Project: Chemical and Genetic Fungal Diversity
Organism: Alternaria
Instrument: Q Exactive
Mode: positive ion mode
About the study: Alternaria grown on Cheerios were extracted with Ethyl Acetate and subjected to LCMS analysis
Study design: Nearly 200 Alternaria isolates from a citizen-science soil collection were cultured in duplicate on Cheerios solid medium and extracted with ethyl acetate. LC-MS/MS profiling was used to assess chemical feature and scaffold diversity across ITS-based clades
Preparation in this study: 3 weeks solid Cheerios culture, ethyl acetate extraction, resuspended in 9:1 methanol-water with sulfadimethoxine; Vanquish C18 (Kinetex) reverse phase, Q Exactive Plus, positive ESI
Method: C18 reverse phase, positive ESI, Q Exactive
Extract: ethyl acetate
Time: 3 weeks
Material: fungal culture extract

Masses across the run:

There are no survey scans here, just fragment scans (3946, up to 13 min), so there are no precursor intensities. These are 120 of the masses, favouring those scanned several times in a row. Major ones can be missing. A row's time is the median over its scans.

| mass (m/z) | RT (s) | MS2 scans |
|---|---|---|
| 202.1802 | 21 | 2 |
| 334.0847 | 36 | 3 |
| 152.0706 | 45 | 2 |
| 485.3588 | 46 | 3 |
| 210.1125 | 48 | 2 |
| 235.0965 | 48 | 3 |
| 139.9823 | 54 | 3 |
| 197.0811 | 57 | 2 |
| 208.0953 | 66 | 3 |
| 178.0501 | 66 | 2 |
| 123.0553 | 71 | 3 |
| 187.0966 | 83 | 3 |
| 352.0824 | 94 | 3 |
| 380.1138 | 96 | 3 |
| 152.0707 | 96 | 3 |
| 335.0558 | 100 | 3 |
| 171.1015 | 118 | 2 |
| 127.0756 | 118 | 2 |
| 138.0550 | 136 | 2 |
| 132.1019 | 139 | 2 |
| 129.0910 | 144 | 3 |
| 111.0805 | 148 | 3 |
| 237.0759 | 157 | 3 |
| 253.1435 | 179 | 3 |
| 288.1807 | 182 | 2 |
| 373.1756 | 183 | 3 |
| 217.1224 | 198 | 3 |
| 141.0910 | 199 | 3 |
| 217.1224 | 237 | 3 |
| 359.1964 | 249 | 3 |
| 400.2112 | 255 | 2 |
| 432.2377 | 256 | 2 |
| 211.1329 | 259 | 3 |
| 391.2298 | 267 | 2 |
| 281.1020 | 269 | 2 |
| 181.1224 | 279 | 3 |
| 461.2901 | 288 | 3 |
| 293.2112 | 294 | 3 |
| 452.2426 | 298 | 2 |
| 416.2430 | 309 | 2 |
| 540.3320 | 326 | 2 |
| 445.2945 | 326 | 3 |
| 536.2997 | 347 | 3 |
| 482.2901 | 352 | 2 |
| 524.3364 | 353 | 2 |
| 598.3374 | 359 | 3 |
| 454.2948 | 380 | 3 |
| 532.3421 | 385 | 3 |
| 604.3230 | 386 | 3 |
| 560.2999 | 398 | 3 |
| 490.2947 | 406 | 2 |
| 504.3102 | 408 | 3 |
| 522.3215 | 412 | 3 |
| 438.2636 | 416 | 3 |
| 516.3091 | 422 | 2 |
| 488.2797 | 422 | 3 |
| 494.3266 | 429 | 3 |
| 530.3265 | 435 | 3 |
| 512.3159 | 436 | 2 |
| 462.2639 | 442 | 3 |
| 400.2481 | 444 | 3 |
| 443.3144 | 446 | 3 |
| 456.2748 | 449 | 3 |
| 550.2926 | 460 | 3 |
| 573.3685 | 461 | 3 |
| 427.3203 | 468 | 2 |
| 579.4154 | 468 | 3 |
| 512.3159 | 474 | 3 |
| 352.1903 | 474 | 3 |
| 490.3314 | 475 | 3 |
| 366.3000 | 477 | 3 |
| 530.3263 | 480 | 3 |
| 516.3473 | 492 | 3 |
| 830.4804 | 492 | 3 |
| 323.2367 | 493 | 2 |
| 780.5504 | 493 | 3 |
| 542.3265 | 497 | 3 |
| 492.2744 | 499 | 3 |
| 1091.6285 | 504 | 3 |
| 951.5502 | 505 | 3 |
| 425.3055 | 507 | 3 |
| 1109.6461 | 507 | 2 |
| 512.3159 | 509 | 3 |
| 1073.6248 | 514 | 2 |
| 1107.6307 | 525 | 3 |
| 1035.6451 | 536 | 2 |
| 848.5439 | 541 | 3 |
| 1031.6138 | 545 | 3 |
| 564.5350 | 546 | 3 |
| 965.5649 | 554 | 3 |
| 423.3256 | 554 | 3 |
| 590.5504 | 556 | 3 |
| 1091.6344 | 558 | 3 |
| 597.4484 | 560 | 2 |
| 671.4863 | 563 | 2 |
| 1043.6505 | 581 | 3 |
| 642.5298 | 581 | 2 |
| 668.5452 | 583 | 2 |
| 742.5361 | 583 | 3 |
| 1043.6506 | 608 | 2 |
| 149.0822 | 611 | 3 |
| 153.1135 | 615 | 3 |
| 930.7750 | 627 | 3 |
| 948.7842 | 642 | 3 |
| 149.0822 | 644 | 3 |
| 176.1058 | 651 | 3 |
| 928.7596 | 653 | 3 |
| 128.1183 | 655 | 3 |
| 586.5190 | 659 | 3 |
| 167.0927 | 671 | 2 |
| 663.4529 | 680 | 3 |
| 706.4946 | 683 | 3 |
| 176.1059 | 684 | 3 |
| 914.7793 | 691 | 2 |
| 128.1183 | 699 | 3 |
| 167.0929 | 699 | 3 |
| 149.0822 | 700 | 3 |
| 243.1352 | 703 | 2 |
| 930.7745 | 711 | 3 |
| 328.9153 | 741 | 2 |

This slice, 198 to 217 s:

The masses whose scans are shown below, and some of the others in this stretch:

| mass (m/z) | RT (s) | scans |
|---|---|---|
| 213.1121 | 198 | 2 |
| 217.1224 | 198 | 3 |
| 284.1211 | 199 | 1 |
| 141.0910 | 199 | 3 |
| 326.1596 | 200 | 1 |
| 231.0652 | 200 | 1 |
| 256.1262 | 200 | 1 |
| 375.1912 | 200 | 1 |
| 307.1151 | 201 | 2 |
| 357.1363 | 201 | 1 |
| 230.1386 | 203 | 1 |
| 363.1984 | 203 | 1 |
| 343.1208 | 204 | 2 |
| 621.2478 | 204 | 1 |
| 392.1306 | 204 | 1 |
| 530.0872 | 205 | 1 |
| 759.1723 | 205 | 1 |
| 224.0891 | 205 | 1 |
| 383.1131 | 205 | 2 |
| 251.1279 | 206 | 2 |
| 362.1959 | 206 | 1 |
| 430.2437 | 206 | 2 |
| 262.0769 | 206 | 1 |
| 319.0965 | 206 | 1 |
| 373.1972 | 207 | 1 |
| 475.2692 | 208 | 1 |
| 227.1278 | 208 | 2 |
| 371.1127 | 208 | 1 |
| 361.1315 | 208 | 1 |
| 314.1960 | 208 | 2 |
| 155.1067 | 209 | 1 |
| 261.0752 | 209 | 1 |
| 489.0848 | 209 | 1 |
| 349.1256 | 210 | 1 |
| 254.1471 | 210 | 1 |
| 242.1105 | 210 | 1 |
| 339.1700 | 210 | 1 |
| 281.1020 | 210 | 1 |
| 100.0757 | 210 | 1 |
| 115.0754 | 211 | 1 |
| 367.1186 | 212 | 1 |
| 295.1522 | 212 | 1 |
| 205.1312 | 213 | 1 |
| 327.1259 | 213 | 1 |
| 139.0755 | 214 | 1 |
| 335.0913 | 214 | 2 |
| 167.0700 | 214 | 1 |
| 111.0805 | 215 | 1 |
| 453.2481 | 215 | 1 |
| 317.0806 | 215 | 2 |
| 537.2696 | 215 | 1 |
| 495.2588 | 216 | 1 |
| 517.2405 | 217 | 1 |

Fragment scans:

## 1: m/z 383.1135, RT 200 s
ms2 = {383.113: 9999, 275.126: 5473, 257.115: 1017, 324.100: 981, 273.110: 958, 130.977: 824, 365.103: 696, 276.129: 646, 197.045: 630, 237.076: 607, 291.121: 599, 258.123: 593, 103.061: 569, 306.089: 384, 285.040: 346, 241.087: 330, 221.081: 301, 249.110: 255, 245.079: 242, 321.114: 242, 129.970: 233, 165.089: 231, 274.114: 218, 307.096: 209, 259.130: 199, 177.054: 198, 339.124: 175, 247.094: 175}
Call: Best ion formula, uncertain: C16H24NaO7S+. Confidence 0.61.
Peaks:
  130.977: C2H4NaO3S+
  165.089: C8H14NaO2+
  197.045: C9H9O5+
  221.081: C12H13O4+
  237.076: C12H13O5+
  245.079: C12H14NaO4+
  249.110: C12H18NaO4+
  257.115: C14H18NaO3+
  258.123: C14H19NaO3+•
  273.110: C14H18NaO4+
  275.126: C14H20NaO4+
  285.040: C10H14NaO6S+ (C6H10O lost)
  291.121: C14H20NaO5+ (C2H4O2S lost)
  321.114: C15H22NaO4S+ (CH2O3 lost)
  324.100: C14H21NaO5S+•
  365.103: C16H22NaO6S+ (H2O lost)
  383.113: C16H24NaO7S+ precursor

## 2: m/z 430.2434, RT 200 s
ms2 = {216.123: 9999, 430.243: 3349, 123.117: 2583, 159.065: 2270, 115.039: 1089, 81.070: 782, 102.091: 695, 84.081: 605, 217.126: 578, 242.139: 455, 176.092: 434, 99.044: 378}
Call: Ion formula C21H36NO8+; adduct and structure open. Confidence 0.99. Likely class: Carboxylic acids and derivatives.
Peaks:
  81.070: C6H9+
  84.081: C5H10N+
  102.091: C5H12NO+
  115.039: C5H7O3+
  123.117: C9H15+
  159.065: C7H11O4+
  176.092: C7H14NO4+
  216.123: C10H18NO4+
  242.139: C12H20NO4+
  430.243: C21H36NO8+ precursor

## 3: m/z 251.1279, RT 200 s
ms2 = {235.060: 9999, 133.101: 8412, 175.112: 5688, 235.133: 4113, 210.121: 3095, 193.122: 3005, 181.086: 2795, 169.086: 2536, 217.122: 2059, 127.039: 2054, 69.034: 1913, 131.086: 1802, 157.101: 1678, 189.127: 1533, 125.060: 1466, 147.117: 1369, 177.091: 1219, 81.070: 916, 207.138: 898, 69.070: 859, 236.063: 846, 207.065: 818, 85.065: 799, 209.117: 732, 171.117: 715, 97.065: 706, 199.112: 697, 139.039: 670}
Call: Best ion formula, uncertain: C14H19O4+. Confidence 0.89.
Peaks:
  69.034: C4H5O+
  69.070: C5H9+
  81.070: C6H9+
  85.065: C5H9O+
  97.065: C6H9O+
  125.060: C7H9O2+
  127.039: C6H7O3+
  131.086: C10H11+
  139.039: C7H7O3+
  157.101: C12H13+ (C2H6O4 lost)
  169.086: C9H13O3+ (C5H6O lost)
  171.117: C13H15+ (CH4O4 lost)
  175.112: C12H15O+ (C2H4O3 lost)
  177.091: C11H13O2+ (C3H6O2 lost)
  181.086: C10H13O3+ (C4H6O lost)
  189.127: C13H17O+ (CH2O3 lost)
  193.122: C12H17O2+ (C2H2O2 lost)
  207.065: C11H11O4+ (C3H8 lost)
  207.138: C13H19O2+ (CO2 lost)
  209.117: C12H17O3+ (C2H2O lost)

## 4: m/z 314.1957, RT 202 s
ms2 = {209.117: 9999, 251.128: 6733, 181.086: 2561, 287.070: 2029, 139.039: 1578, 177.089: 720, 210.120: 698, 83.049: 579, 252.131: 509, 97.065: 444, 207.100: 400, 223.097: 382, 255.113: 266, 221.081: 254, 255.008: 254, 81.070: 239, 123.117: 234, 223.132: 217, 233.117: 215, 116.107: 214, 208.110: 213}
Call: Ion C16H28NO5+, likely [M+NH4]+ of C16H24O5; structure open. Confidence 0.81.
Peaks:
  83.049: C5H7O+
  97.065: C6H9O+
  139.039: C7H7O3+
  181.086: C10H13O3+
  209.117: C12H17O3+
  251.128: C14H19O4+

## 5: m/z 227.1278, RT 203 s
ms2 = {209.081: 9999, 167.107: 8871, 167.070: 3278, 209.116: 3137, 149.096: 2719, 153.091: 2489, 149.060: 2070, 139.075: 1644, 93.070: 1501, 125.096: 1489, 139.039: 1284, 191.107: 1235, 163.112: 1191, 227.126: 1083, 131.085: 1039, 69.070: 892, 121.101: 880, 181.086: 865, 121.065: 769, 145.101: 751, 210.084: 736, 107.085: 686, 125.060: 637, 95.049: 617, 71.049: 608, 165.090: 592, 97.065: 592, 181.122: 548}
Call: Ion formula C12H19O4+; adduct and structure open. This scan alone may not settle the call. Confidence 0.96.
Peaks:
  69.070: C5H9+
  71.049: C4H7O+
  93.070: C7H9+
  95.049: C6H7O+
  97.065: C6H9O+
  107.085: C8H11+
  121.065: C8H9O+
  125.060: C7H9O2+
  125.096: C8H13O+
  131.085: C10H11+
  139.039: C7H7O3+ (C5H12O lost)
  139.075: C8H11O2+ (C4H8O2 lost)
  145.101: C11H13+
  149.060: C9H9O2+
  149.096: C10H13O+ (C2H6O3 lost)
  153.091: C9H13O2+ (C3H6O2 lost)
  163.112: C11H15O+ (CH2O2 + H2O lost)
  165.090: C10H13O2+ (C2H6O2 lost)
  167.070: C9H11O3+ (C3H8O lost)
  167.107: C10H15O2+ (C2H4O2 lost)
  181.086: C10H13O3+ (C2H6O lost)
  181.122: C11H17O2+ (CH2O2 lost)
  191.107: C12H15O2+ (2 H2O lost)
  209.116: C12H17O3+ (H2O lost)
  227.126: C12H19O4+ precursor

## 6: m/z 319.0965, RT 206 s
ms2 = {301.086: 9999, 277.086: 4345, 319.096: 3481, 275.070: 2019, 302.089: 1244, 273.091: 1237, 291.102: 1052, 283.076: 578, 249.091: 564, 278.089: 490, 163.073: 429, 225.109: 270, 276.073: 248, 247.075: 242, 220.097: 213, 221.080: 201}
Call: Ion C20H15O4+, likely [M+H]+ of C20H14O4; structure open. Confidence 0.80.
Peaks:
  249.091: C17H13O2+ (C3H2O2 lost)
  273.091: C19H13O2+ (CH2O2 lost)
  275.070: C18H11O3+ (C2H4O lost)
  277.086: C18H13O3+ (C2H2O lost)
  283.076: C20H11O2+ (2 H2O lost)
  291.102: C19H15O3+ (CO lost)
  301.086: C20H13O3+ (H2O lost)
  319.096: C20H15O4+ precursor

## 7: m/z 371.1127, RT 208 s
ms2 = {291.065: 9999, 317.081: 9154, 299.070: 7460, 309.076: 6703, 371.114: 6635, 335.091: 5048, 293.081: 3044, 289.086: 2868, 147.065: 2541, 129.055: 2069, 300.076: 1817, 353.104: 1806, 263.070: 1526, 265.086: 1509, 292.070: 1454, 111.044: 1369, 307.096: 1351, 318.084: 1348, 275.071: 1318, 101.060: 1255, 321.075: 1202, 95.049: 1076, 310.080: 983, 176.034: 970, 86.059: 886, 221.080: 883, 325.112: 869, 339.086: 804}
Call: Ion C20H19O7+, likely [M+H]+ of C20H18O7; structure open. Confidence 0.99.
Peaks:
  95.049: C6H7O+
  101.060: C5H9O2+
  111.044: C6H7O2+
  129.055: C6H9O3+
  147.065: C6H11O4+
  263.070: C17H11O3+
  265.086: C17H13O3+
  275.071: C18H11O3+
  289.086: C19H13O3+
  291.065: C18H11O4+
  293.081: C18H13O4+ (C2H6O3 lost)
  299.070: C20H11O3+
  307.096: C19H15O4+ (CH2O2 + H2O lost)
  309.076: C18H13O5+ (C2H6O2 lost)
  317.081: C20H13O4+ (3 H2O lost)
  321.075: C19H13O5+
  335.091: C20H15O5+ (2 H2O lost)
  339.086: C19H15O6+ (CH4O lost)
  371.114: C20H19O7+ precursor

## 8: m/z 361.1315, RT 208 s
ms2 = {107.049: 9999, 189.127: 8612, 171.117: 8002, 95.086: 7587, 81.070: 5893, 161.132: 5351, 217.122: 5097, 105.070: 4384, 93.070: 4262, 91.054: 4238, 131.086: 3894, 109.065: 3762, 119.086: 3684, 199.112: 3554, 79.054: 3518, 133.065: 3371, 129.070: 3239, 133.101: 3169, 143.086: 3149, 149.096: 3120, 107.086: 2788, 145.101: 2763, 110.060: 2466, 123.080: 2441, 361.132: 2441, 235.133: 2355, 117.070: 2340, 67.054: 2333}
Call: Best ion formula, uncertain: C16H25O7S+. Another ion of the same compound would help confirm this. Confidence 0.59.
Peaks:
  67.054: C5H7+
  79.054: C6H7+
  81.070: C6H9+
  91.054: C7H7+
  93.070: C7H9+
  95.086: C7H11+
  105.070: C8H9+
  107.049: C7H7O+
  107.086: C8H11+
  109.065: C7H9O+
  117.070: C9H9+
  119.086: C9H11+
  123.080: C8H11O+
  129.070: C10H9+
  131.086: C10H11+
  133.065: C9H9O+
  143.086: C11H11+
  145.101: C11H13+
  149.096: C10H13O+
  161.132: C12H17+
  171.117: C13H15+
  189.127: C13H17O+
  199.112: C14H15O+
  217.122: C14H17O2+
  235.133: C14H19O3+
  361.132: C16H25O7S+ precursor

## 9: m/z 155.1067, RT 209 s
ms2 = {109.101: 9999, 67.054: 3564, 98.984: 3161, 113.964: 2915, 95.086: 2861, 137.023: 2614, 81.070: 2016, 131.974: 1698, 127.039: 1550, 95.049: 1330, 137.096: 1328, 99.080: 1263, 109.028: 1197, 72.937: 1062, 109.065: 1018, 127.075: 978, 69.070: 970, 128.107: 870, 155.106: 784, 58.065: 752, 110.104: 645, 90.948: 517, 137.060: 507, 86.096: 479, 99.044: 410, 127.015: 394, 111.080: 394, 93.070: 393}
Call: Ion C9H15O2+, likely [M+H]+ of C9H14O2; structure open. Confidence 0.85.
Peaks:
  67.054: C5H7+ (C4H8O2 lost)
  69.070: C5H9+ (C4H6O2 lost)
  81.070: C6H9+ (C3H6O2 lost)
  95.049: C6H7O+ (C3H8O lost)
  95.086: C7H11+ (C2H4O2 lost)
  99.044: C5H7O2+ (C4H8 lost)
  99.080: C6H11O+ (C3H4O lost)
  109.065: C7H9O+ (C2H6O lost)
  109.101: C8H13+ (CH2O2 lost)
  127.075: C7H11O2+ (C2H4 lost)
  137.096: C9H13O+ (H2O lost)
  155.106: C9H15O2+ precursor

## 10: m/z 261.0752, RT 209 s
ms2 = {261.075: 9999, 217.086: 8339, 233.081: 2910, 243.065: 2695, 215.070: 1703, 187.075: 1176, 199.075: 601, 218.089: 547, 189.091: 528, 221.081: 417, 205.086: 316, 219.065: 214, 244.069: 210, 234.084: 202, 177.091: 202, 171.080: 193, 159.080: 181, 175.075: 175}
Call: Ion C14H13O5+, likely [M+H]+ of C14H12O5; structure open. Confidence 0.90.
Candidates, with the chance of each:
  1-deoxyrubralactone, COc1cc(O)c2c(=O)oc3c(c2c1)C(C)CC3=O as [M+H]+ 19%
  Alternarienonic acid, COc1cc(O)c(C(=O)O)c(C2=C(C)CC(O)C2=O)c1 as [M+H-H2O]+ 7%
  other 74%
Peaks:
  187.075: C12H11O2+ (C2H2O3 lost)
  189.091: C12H13O2+ (C2O3 lost)
  199.075: C13H11O2+ (CH2O3 lost)
  215.070: C13H11O3+ (CH2O2 lost)
  217.086: C13H13O3+ (CO2 lost)
  233.081: C13H13O4+ (CO lost)
  243.065: C14H11O4+ (H2O lost)
  261.075: C14H13O5+ precursor

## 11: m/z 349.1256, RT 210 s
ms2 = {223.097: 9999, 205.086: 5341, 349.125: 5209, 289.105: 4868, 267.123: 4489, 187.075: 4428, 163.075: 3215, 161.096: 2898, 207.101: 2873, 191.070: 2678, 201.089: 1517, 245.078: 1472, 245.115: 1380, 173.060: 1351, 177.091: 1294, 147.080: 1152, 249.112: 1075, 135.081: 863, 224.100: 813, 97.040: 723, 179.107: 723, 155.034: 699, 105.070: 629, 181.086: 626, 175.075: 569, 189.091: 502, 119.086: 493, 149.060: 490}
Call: Ion C16H22NaO7+, likely [M+Na]+ of C16H22O7; structure open. Confidence 0.99.
Peaks:
  105.070: C8H9+
  119.086: C9H11+
  135.081: C9H11O+
  147.080: C10H11O+
  149.060: C9H9O2+
  155.034: C7H7O4+
  161.096: C11H13O+
  163.075: C10H11O2+
  173.060: C11H9O2+
  175.075: C11H11O2+
  177.091: C11H13O2+
  179.107: C11H15O2+
  181.086: C10H13O3+
  187.075: C12H11O2+
  189.091: C12H13O2+
  191.070: C11H11O3+
  201.089: C11H14NaO2+
  205.086: C12H13O3+
  207.101: C12H15O3+
  223.097: C12H15O4+
  245.078: C12H14NaO4+
  245.115: C13H18NaO3+
  249.112: C14H17O4+
  267.123: C14H19O5+ (C2H3NaO2 lost)
  289.105: C14H18NaO5+ (C2H4O2 lost)
  349.125: C16H22NaO7+ precursor

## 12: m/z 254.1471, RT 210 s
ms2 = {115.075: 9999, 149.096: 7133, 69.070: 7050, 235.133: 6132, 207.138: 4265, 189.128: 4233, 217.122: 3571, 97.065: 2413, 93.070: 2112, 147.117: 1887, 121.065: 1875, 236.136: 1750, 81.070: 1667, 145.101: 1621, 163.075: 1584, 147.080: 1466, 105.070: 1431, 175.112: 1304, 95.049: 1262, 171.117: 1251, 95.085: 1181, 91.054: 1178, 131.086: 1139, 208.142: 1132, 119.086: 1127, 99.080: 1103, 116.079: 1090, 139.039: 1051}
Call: Small ions: 115.075 C6H11O2+, 99.080 C6H11O+, 97.065 C6H9O+, 95.085 C7H11+, 81.070 C6H9+, 69.070 C5H9+.

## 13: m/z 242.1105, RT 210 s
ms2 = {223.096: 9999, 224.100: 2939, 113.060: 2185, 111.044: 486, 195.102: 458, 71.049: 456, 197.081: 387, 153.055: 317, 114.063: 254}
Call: Best ion formula, uncertain: C12H17O5+. The selected precursor is its M+1 isotope peak. Confidence 0.63.

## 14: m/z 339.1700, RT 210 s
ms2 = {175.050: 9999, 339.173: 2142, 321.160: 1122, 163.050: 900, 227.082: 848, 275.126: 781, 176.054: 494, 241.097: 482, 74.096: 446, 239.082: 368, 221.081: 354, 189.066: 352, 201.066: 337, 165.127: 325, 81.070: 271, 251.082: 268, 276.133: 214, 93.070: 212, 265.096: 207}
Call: Best ion formula, uncertain: C20H23N2O3+. This spectrum alone may not be enough to confirm it. Confidence 0.53.
Candidates for C20H22N2O3 [M+H]+, with the chance of each:
  Perivine, CC=C1CNC2Cc3c([nH]c4ccccc34)C(=O)CC1C2C(=O)OC 17%
  other 83%
Peaks:
  74.096: C4H12N+
  163.050: C8H7N2O2+
  175.050: C9H7N2O2+
  227.082: C13H11N2O2+
  241.097: C14H13N2O2+ (C6H10O lost)
  321.160: C20H21N2O2+ (H2O lost)
  339.173: C20H23N2O3+ precursor

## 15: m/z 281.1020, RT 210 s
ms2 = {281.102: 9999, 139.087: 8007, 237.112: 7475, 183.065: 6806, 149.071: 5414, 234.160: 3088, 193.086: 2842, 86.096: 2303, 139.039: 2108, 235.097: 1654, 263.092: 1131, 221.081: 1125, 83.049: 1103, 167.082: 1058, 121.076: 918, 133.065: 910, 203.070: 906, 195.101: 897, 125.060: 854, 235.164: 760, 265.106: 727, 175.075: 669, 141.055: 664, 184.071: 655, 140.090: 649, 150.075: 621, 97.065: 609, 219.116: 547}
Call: Mass differences fit H2O to 263.092, CO2 to 237.112, CH2O2 to 235.097, C2H4O2 to 221.081. Small ions: 141.055 C7H9O3+, 139.087 C7H11N2O+, 139.039 C7H7O3+, 125.060 C7H9O2+, 121.076 C7H9N2+, 97.065 C6H9O+, 86.096 C5H12N+, 83.049 C5H7O+.

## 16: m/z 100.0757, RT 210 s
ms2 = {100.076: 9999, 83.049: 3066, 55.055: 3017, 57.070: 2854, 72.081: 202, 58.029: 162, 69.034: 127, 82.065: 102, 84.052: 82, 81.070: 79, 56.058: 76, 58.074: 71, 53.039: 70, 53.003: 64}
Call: Ion formula C5H10NO+; adduct and structure open. Confidence 1.00.
Peaks:
  55.055: C4H7+ (CH3NO lost)
  57.070: C4H9+ (HNCO lost)
  58.029: C2H4NO+ (C3H6 lost)
  69.034: C4H5O+ (CH5N lost)
  72.081: C4H10N+ (CO lost)
  83.049: C5H7O+ (NH3 lost)
  100.076: C5H10NO+ precursor

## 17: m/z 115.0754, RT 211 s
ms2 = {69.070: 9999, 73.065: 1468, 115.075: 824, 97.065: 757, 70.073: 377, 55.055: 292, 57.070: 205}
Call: Ion formula C6H11O2+; adduct and structure open. Confidence 1.00. Likely class: Lactones.
Peaks:
  69.070: C5H9+ (CH2O2 lost)
  73.065: C4H9O+ (C2H2O lost)
  97.065: C6H9O+ (H2O lost)
  115.075: C6H11O2+ precursor

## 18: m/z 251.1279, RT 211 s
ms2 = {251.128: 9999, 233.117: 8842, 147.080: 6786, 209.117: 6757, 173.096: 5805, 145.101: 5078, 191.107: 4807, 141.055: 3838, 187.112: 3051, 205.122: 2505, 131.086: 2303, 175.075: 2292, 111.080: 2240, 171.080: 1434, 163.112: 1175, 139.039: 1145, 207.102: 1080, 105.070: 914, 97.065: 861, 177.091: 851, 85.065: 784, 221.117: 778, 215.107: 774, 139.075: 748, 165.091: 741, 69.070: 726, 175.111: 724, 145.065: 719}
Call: Ion formula C14H19O4+; adduct and structure open. Confidence 1.00.
Peaks:
  69.070: C5H9+
  85.065: C5H9O+
  97.065: C6H9O+
  105.070: C8H9+
  111.080: C7H11O+
  131.086: C10H11+
  139.039: C7H7O3+
  139.075: C8H11O2+
  141.055: C7H9O3+
  145.065: C10H9O+
  145.101: C11H13+
  147.080: C10H11O+
  163.112: C11H15O+ (C3H4O3 lost)
  165.091: C10H13O2+ (C4H6O2 lost)
  171.080: C12H11O+
  173.096: C12H13O+ (C2H6O3 lost)
  175.075: C11H11O2+ (C3H8O2 lost)
  175.111: C12H15O+ (C2H4O3 lost)
  177.091: C11H13O2+ (C3H6O2 lost)
  187.112: C13H15O+ (CH2O2 + H2O lost)
  191.107: C12H15O2+ (C2H4O2 lost)
  205.122: C13H17O2+ (CH2O2 lost)
  207.102: C12H15O3+ (C2H4O lost)
  209.117: C12H17O3+ (C2H2O lost)
  215.107: C14H15O2+ (2 H2O lost)
  221.117: C13H17O3+ (CH2O lost)
  233.117: C14H17O3+ (H2O lost)
  251.128: C14H19O4+ precursor

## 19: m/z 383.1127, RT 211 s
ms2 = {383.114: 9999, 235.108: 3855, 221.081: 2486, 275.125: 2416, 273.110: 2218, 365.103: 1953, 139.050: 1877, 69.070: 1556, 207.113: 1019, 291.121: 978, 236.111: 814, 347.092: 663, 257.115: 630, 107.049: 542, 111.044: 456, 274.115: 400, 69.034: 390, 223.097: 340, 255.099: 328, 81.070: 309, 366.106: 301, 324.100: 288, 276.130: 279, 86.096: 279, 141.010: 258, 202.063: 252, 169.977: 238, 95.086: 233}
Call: Best ion formula, uncertain: C21H19O7+. Another ion of the same compound would help confirm this.

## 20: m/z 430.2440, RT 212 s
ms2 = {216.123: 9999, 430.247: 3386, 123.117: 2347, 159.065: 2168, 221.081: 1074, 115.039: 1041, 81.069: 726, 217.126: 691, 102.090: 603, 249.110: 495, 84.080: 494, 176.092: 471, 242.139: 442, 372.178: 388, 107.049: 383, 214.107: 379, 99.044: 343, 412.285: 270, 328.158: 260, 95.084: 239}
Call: Likely COC(=O)CCC(=O)OCCN1C(C)(C)CC(OC(=O)CCC(=O)OC)CC1(C)C (C21H35NO8, [M+H]+). Confidence 0.76. Likely class: Carboxylic acids and derivatives.
Candidates for C21H35NO8 [M+H]+, with the chance of each:
  COC(=O)CCC(=O)OCCN1C(C)(C)CC(OC(=O)CCC(=O)OC)CC1(C)C 76%
  other 24%
Peaks:
  115.039: C5H7O3+ (piece *C(=O)CCC(=O)OC)
  123.117: C9H15+
  159.065: C7H11O4+ (piece *CCOC(=O)CCC(=O)OC)
  176.092: C7H14NO4+
  216.123: C10H18NO4+
  221.081: C12H13O4+
  242.139: C12H20NO4+
  430.247: C21H36NO8+ precursor

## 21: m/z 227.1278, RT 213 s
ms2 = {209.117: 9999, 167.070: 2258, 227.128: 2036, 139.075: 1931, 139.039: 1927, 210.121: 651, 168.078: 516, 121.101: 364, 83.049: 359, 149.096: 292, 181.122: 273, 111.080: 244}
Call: Ion formula C12H19O4+; adduct and structure open. Confidence 1.00. Likely class: Pyrans.
Peaks:
  139.039: C7H7O3+ (C5H12O lost)
  139.075: C8H11O2+ (C4H8O2 lost)
  167.070: C9H11O3+ (C3H8O lost)
  209.117: C12H17O3+ (H2O lost)
  227.128: C12H19O4+ precursor

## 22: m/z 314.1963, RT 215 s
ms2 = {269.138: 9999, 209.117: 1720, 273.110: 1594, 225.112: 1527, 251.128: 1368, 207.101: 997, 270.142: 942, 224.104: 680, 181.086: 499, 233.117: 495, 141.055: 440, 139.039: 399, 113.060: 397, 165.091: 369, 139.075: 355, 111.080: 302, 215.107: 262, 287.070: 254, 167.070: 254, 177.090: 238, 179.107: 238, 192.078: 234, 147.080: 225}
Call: Ion formula C16H28NO5+; adduct and structure open. Confidence 0.96.
Peaks:
  141.055: C7H9O3+
  181.086: C10H13O3+
  209.117: C12H17O3+
  225.112: C12H17O4+ (C4H11NO lost)
  233.117: C14H17O3+
  251.128: C14H19O4+
  269.138: C14H21O5+ (C2H7N lost)

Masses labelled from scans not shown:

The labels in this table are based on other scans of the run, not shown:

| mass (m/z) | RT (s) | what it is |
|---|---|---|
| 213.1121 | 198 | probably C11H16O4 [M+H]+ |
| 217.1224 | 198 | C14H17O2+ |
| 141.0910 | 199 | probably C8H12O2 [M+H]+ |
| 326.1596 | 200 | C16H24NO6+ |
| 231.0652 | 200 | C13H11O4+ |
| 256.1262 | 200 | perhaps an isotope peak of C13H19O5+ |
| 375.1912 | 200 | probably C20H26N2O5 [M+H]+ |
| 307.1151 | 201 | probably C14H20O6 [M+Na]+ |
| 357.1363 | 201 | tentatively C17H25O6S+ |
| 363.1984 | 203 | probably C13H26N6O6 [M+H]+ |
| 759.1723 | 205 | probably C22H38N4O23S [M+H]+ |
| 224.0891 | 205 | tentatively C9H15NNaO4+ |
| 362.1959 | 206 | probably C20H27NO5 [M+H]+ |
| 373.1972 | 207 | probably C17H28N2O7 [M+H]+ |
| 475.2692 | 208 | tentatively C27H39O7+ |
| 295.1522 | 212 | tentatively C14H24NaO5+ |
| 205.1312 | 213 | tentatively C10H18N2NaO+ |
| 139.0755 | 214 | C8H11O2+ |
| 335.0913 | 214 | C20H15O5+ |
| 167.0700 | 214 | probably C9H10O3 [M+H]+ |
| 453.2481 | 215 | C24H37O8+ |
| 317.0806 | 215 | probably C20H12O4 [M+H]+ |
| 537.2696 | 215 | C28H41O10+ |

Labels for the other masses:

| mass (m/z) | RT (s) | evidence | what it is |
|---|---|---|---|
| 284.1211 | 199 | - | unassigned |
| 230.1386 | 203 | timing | probably [M+NH4]+ of the molecule that gives 213.1121 (C11H16O4) |
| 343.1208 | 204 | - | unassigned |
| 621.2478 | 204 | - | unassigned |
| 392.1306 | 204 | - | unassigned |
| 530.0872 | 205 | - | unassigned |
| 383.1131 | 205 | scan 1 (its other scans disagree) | tentatively C16H24NaO7S+ |
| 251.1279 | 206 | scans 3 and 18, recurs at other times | tentatively C14H19O4+ (perhaps background, or a peak's tail) |
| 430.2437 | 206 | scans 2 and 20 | likely COC(=O)CCC(=O)OCCN1C(C)(C)CC(OC(=O)CCC(=O)OC)CC1(C)C, C21H35NO8 [M+H]+, usually a lab contaminant |
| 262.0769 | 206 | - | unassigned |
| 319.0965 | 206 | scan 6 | probably C20H14O4 [M+H]+ |
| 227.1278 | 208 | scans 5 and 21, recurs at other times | probably C12H19O4+ (perhaps background, or a peak's tail) |
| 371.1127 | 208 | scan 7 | probably C20H18O7 [M+H]+ |
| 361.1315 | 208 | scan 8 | tentatively C16H25O7S+ |
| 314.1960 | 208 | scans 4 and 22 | probably C16H24O5 [M+NH4]+ |
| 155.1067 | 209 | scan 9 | probably C9H14O2 [M+H]+ |
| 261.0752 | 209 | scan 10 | probably C14H12O5 [M+H]+ |
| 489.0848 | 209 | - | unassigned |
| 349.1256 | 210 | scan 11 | probably C16H22O7 [M+Na]+ |
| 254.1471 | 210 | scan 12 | unassigned |
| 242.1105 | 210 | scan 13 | perhaps an isotope peak of C12H17O5+ |
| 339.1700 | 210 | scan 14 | tentatively C20H23N2O3+ |
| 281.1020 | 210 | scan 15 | unassigned |
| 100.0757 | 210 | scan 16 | C5H10NO+ |
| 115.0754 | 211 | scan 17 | C6H11O2+ |
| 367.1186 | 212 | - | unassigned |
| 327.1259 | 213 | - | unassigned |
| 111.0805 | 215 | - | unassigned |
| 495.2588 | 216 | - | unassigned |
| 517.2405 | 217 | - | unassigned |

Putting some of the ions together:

- At 198 s, 2 masses probably come from one molecule, C11H16O4: 213.1121 [M+H]+ and 230.1386 [M+NH4]+.